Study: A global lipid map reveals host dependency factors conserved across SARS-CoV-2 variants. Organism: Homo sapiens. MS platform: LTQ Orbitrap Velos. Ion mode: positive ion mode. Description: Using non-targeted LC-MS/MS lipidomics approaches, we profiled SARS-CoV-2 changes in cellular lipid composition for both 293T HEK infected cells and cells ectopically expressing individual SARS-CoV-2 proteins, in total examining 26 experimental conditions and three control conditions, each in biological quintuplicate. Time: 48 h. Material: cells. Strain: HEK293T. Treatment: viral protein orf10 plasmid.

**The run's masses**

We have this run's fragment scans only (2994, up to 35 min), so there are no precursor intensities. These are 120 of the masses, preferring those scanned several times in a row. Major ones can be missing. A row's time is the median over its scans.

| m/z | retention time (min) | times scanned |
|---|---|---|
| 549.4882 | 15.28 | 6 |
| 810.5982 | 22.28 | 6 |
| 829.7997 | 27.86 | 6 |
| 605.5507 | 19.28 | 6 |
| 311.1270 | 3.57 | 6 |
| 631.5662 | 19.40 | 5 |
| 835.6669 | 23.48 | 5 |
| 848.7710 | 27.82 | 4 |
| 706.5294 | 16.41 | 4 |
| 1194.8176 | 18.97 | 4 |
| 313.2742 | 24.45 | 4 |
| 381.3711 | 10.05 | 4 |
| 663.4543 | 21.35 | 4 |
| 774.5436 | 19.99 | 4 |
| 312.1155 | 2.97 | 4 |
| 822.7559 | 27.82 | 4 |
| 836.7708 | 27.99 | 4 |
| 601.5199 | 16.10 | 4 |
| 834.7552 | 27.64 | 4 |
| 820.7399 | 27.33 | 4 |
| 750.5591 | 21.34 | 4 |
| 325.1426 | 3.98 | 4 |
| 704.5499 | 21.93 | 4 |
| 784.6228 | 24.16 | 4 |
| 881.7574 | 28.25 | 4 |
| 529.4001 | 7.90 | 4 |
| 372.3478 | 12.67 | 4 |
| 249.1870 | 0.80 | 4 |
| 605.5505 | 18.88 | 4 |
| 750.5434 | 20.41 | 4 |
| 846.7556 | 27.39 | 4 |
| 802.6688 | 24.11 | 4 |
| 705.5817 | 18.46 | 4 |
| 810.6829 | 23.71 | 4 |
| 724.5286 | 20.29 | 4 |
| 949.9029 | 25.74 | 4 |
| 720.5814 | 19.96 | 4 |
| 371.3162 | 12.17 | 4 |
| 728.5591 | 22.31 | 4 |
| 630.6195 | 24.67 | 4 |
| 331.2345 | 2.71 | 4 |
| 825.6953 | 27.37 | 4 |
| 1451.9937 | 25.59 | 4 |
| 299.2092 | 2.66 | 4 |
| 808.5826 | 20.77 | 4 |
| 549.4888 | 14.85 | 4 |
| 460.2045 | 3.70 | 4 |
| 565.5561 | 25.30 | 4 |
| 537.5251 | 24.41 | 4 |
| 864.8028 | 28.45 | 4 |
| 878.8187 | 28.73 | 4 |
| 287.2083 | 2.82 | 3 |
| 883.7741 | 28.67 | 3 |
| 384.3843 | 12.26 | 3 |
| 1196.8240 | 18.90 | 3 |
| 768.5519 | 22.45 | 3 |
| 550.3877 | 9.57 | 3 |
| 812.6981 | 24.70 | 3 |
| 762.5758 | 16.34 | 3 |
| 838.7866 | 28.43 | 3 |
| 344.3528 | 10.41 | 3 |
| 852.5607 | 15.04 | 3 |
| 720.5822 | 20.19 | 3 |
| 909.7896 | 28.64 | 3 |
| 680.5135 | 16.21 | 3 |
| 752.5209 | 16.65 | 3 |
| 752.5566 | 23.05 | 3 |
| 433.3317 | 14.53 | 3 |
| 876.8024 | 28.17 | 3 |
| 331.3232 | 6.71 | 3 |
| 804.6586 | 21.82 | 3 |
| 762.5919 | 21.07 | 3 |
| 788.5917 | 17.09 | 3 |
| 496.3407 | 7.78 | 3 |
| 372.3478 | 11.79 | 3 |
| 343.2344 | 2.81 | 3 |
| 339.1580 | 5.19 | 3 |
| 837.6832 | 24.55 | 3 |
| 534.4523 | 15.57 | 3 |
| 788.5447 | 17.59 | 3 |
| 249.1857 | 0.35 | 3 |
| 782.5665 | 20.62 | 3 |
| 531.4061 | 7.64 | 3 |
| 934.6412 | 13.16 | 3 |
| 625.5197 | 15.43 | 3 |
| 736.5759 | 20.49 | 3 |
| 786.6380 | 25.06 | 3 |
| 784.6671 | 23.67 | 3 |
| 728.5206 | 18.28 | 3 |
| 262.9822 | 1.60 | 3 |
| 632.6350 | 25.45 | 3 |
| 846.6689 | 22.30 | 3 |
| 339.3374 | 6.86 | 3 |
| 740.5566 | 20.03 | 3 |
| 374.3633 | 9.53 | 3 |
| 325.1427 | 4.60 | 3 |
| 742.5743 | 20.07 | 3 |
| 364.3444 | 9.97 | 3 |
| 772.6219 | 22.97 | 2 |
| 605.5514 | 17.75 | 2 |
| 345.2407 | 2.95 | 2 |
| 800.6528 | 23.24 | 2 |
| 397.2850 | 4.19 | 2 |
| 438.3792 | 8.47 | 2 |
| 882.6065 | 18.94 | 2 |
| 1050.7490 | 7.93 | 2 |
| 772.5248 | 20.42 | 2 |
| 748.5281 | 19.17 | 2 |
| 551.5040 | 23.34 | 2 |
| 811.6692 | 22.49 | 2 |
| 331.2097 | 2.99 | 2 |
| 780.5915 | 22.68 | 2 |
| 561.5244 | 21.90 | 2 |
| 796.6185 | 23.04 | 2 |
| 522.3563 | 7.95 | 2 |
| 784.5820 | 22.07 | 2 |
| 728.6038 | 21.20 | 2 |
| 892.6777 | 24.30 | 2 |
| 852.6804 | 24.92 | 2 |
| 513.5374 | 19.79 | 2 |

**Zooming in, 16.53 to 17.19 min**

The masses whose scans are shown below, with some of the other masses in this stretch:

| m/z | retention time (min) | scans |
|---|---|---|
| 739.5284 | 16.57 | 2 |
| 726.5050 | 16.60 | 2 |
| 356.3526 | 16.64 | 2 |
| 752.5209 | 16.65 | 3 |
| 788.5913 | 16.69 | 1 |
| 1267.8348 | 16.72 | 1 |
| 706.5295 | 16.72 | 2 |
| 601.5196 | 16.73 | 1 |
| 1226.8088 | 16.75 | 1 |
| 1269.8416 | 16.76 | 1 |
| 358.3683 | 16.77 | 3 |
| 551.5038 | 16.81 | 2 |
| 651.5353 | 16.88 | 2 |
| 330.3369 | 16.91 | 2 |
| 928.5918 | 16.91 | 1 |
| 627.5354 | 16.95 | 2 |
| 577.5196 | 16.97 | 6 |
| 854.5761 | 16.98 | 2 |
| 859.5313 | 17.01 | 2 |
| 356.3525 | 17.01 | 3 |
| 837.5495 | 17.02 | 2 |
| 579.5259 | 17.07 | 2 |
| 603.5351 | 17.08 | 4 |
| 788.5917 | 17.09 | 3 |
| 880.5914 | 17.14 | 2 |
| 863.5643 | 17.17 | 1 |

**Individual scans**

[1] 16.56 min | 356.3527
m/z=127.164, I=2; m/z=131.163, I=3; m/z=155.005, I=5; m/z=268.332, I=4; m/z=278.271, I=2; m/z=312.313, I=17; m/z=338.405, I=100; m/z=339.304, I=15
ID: Composition C22H46NO2+; not identified further. Some main peaks are unassigned, so the spectrum may be mixed.

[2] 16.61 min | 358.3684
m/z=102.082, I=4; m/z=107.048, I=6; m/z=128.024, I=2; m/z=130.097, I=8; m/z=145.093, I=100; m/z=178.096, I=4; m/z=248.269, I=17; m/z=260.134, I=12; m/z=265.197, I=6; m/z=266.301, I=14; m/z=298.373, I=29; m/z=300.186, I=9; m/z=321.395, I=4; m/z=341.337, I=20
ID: Tentative composition C22H48NO2+.

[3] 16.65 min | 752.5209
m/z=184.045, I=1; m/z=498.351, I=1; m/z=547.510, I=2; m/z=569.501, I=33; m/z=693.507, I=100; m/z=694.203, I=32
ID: C40H76NNaO8P+; most likely C40H76NO8P as [M+Na]+. No structure assigned. This scan alone may not settle the call. (p = 0.92)

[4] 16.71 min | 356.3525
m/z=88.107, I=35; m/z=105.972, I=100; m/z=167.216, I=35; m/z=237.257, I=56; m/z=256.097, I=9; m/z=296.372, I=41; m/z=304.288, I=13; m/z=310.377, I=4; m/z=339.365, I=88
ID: Tentative composition C22H46NO2+. Some main peaks are unassigned, so the spectrum may be mixed.

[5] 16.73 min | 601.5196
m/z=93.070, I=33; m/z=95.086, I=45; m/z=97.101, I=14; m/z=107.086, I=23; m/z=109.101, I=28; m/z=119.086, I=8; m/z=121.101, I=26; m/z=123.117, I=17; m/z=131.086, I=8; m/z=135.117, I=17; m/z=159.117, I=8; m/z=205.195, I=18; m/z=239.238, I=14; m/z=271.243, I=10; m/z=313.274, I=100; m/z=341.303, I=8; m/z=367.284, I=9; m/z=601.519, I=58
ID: Tentative composition C39H69O4+.
Assigned peaks: 93.070 = C7H9+; 95.086 = C7H11+; 97.101 = C7H13+; 107.086 = C8H11+; 109.101 = C8H13+; 119.086 = C9H11+; 121.101 = C9H13+; 123.117 = C9H15+; 131.086 = C10H11+; 135.117 = C10H15+; 159.117 = C12H15+; 205.195 = C15H25+; 239.238 = C16H31O+; 271.243 = C20H31+; 313.274 = C19H37O3+; 367.284 = C22H39O4+; 601.519 = precursor

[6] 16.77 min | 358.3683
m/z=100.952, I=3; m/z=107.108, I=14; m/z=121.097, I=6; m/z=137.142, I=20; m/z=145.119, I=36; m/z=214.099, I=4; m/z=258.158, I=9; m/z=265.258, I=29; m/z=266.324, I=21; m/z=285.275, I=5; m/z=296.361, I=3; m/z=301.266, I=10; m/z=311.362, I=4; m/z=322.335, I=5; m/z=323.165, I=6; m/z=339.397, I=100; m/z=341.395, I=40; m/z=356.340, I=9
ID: Tentative composition C22H48NO2+. Some main peaks are unassigned, so the spectrum may be mixed.

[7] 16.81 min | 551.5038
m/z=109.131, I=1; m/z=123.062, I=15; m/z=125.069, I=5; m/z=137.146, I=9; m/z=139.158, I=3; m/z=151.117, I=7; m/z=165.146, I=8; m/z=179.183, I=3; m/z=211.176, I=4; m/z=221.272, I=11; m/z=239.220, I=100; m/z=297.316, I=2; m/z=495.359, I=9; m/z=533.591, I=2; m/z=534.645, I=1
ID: Composition C35H67O4+; not identified further. This scan alone may not settle the call. Some main peaks are unassigned, so the spectrum may be mixed.

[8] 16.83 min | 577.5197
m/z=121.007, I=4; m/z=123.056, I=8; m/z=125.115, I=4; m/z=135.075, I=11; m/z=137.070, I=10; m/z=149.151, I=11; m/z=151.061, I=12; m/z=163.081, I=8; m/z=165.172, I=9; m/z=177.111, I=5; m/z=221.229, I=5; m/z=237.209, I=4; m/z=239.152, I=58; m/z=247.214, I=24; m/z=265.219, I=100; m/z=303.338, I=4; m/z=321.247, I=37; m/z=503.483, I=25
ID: Composition C37H69O4+; not identified further. This scan alone may not settle the call. Some main peaks are unassigned, so the spectrum may be mixed.

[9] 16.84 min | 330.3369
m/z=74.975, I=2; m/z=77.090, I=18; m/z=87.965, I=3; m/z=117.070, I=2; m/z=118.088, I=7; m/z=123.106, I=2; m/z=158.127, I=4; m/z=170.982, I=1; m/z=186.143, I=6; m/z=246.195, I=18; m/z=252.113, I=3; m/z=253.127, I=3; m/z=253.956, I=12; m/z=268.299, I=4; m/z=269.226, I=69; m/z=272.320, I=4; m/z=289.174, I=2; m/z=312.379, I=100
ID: Tentative composition C20H44NO2+. Some main peaks are unassigned, so the spectrum may be mixed.

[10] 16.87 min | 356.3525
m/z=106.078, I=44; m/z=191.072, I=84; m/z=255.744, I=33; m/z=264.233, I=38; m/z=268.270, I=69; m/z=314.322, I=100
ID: Tentative composition C22H46NO2+.

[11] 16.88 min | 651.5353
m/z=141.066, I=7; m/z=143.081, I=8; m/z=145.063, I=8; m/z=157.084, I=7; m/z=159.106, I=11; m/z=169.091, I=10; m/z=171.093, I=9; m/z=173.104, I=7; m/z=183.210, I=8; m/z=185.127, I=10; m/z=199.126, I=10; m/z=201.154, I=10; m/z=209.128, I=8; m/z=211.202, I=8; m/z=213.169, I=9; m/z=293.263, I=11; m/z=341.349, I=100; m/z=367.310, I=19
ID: Tentative composition C43H71O4+. This scan alone may not settle the call. Some main peaks are unassigned, so the spectrum may be mixed.

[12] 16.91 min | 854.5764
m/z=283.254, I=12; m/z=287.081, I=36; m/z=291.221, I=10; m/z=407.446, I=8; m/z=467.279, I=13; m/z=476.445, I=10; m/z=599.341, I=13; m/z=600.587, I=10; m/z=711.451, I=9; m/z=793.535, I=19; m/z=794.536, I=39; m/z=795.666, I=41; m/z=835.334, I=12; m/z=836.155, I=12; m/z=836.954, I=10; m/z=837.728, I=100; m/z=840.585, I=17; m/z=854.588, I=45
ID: Tentative composition C43H85NO13P+. This scan alone may not settle the call.

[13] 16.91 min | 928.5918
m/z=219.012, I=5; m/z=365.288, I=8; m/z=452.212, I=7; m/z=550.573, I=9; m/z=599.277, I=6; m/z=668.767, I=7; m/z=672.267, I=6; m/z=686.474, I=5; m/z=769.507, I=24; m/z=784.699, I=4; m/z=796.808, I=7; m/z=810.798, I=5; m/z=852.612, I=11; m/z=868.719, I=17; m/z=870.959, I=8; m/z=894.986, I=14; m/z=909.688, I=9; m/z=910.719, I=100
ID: Tentative composition C49H87NO13P+.

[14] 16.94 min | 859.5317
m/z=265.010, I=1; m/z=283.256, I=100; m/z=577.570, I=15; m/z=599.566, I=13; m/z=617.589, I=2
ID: Tentative composition C43H81NaO13P+. This scan alone may not settle the call. (p = 0.70)

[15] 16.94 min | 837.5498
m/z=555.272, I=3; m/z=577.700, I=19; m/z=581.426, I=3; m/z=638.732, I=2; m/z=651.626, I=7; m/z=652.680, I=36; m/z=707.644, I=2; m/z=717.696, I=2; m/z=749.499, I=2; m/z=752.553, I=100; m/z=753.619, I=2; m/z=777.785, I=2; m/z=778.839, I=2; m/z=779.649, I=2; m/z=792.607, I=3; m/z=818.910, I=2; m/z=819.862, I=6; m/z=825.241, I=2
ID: Tentative composition C46H79NO10P+. What was isolated is the M+1 isotope of that ion.

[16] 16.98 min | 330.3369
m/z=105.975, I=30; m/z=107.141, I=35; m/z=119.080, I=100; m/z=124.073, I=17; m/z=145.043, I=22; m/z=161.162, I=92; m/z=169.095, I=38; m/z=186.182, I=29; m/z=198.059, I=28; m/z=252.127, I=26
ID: Tentative composition C20H44NO2+. Some main peaks are unassigned, so the spectrum may be mixed.

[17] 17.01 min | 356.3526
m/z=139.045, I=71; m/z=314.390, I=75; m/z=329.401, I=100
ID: Composition C22H46NO2+; not identified further.

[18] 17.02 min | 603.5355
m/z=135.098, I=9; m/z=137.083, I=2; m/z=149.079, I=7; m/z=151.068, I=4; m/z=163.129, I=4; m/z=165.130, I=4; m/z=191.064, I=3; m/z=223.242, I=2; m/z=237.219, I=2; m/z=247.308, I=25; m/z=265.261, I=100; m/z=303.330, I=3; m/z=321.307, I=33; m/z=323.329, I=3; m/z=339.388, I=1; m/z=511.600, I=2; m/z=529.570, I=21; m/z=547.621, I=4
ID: Tentative composition C39H71O4+. This scan alone may not settle the call. Some main peaks are unassigned, so the spectrum may be mixed.

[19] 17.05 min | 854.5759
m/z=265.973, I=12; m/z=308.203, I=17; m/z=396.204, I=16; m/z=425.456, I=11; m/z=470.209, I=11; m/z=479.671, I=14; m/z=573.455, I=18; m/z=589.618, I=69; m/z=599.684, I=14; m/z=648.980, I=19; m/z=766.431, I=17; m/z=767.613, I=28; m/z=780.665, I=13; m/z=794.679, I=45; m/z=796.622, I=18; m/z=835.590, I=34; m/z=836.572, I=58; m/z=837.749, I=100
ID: Tentative composition C43H85NO13P+. This scan alone may not settle the call.

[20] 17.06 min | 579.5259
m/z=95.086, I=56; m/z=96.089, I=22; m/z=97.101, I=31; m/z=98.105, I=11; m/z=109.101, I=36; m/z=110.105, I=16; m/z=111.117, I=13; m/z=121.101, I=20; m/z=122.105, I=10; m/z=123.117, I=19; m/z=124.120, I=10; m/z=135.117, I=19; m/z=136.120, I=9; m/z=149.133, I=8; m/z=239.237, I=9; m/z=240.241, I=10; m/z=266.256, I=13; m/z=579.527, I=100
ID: Fragments with one fitting formula: 149.133 C11H17+, 135.117 C10H15+, 123.117 C9H15+, 121.101 C9H13+, 111.117 C8H15+, 109.101 C8H13+, 97.101 C7H13+, 95.086 C7H11+.

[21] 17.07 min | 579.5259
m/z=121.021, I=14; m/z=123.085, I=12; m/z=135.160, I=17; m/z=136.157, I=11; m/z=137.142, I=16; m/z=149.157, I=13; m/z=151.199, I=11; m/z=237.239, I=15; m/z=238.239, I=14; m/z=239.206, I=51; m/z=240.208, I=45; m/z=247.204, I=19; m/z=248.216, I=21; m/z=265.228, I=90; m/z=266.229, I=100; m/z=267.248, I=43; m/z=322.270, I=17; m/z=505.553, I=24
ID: Tentative composition C37H69O4+. What was isolated is the M+2 isotope of that ion.

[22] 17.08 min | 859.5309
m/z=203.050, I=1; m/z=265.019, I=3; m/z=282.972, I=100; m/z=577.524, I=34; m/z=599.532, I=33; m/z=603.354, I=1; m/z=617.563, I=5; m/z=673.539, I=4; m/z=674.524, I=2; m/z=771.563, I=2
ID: Tentative composition C43H81NaO13P+.

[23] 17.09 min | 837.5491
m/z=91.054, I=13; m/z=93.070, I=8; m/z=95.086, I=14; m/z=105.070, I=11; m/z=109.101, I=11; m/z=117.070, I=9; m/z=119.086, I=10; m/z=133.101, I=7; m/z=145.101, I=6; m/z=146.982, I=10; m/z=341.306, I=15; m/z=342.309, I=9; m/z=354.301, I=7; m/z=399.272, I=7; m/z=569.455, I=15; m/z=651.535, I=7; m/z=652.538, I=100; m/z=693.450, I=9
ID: Composition C46H79NO10P+; not identified further. What was isolated is the M+1 isotope of that ion.

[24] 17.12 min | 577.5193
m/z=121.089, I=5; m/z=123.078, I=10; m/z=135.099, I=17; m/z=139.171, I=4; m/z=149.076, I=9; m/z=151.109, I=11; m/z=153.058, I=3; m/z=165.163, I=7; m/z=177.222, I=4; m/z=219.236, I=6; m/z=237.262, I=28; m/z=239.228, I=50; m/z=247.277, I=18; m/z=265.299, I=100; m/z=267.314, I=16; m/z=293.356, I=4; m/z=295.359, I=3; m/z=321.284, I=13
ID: Tentative composition C37H69O4+. This scan alone may not settle the call. Some main peaks are unassigned, so the spectrum may be mixed.

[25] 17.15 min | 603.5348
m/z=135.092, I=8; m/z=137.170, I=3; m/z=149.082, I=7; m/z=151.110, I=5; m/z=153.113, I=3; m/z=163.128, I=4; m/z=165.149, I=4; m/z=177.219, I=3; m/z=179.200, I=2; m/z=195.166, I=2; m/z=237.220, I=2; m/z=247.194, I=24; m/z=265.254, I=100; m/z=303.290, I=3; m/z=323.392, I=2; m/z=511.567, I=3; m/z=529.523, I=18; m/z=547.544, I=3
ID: Tentative composition C39H71O4+. (p = 0.79).
Assigned peaks: 149.082 = C6H13O4+; 265.254 = C18H33O+

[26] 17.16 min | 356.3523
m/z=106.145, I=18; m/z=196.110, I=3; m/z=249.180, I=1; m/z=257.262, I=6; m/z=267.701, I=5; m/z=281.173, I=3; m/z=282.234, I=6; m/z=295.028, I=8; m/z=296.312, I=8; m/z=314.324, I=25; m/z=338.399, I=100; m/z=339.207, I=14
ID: Tentative composition C22H46NO2+. Some main peaks are unassigned, so the spectrum may be mixed.

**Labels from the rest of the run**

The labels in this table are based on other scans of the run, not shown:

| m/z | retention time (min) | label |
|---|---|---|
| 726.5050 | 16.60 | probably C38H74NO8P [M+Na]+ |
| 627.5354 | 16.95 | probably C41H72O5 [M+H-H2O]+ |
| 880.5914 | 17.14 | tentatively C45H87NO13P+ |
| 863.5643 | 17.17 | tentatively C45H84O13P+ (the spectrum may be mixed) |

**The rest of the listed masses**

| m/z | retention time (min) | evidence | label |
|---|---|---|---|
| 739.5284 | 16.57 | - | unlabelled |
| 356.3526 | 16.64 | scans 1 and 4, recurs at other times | probably C22H46NO2+ (the spectrum may be mixed) (perhaps background, or a peak's tail) |
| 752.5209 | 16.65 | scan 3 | probably C40H76NO8P [M+Na]+ |
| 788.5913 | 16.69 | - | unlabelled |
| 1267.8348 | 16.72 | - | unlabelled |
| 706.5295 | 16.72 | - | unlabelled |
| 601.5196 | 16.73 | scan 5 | tentatively C39H69O4+ |
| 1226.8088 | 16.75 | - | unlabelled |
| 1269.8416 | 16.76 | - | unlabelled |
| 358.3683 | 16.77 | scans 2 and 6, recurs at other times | tentatively C22H48NO2+ (perhaps background, or a peak's tail) |
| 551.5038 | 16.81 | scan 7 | probably C35H67O4+ (the spectrum may be mixed) |
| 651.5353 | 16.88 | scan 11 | tentatively C43H71O4+ (the spectrum may be mixed) |
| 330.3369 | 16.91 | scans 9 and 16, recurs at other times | tentatively C20H44NO2+ (the spectrum may be mixed) (perhaps background, or a peak's tail) |
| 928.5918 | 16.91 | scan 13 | tentatively C49H87NO13P+ |
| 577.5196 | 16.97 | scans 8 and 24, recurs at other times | probably C37H69O4+ (the spectrum may be mixed) (perhaps background, or a peak's tail) |
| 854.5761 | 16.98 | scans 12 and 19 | tentatively C43H85NO13P+ |
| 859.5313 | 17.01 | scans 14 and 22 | tentatively C43H81NaO13P+ |
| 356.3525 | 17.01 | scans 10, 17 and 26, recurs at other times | tentatively C22H46NO2+ (perhaps background, or a peak's tail) |
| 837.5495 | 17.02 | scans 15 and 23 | perhaps an isotope peak of C46H79NO10P+ |
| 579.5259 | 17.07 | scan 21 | perhaps an isotope peak of C37H69O4+ |
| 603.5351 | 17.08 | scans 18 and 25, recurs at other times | tentatively C39H71O4+ (the spectrum may be mixed) (perhaps background, or a peak's tail) |
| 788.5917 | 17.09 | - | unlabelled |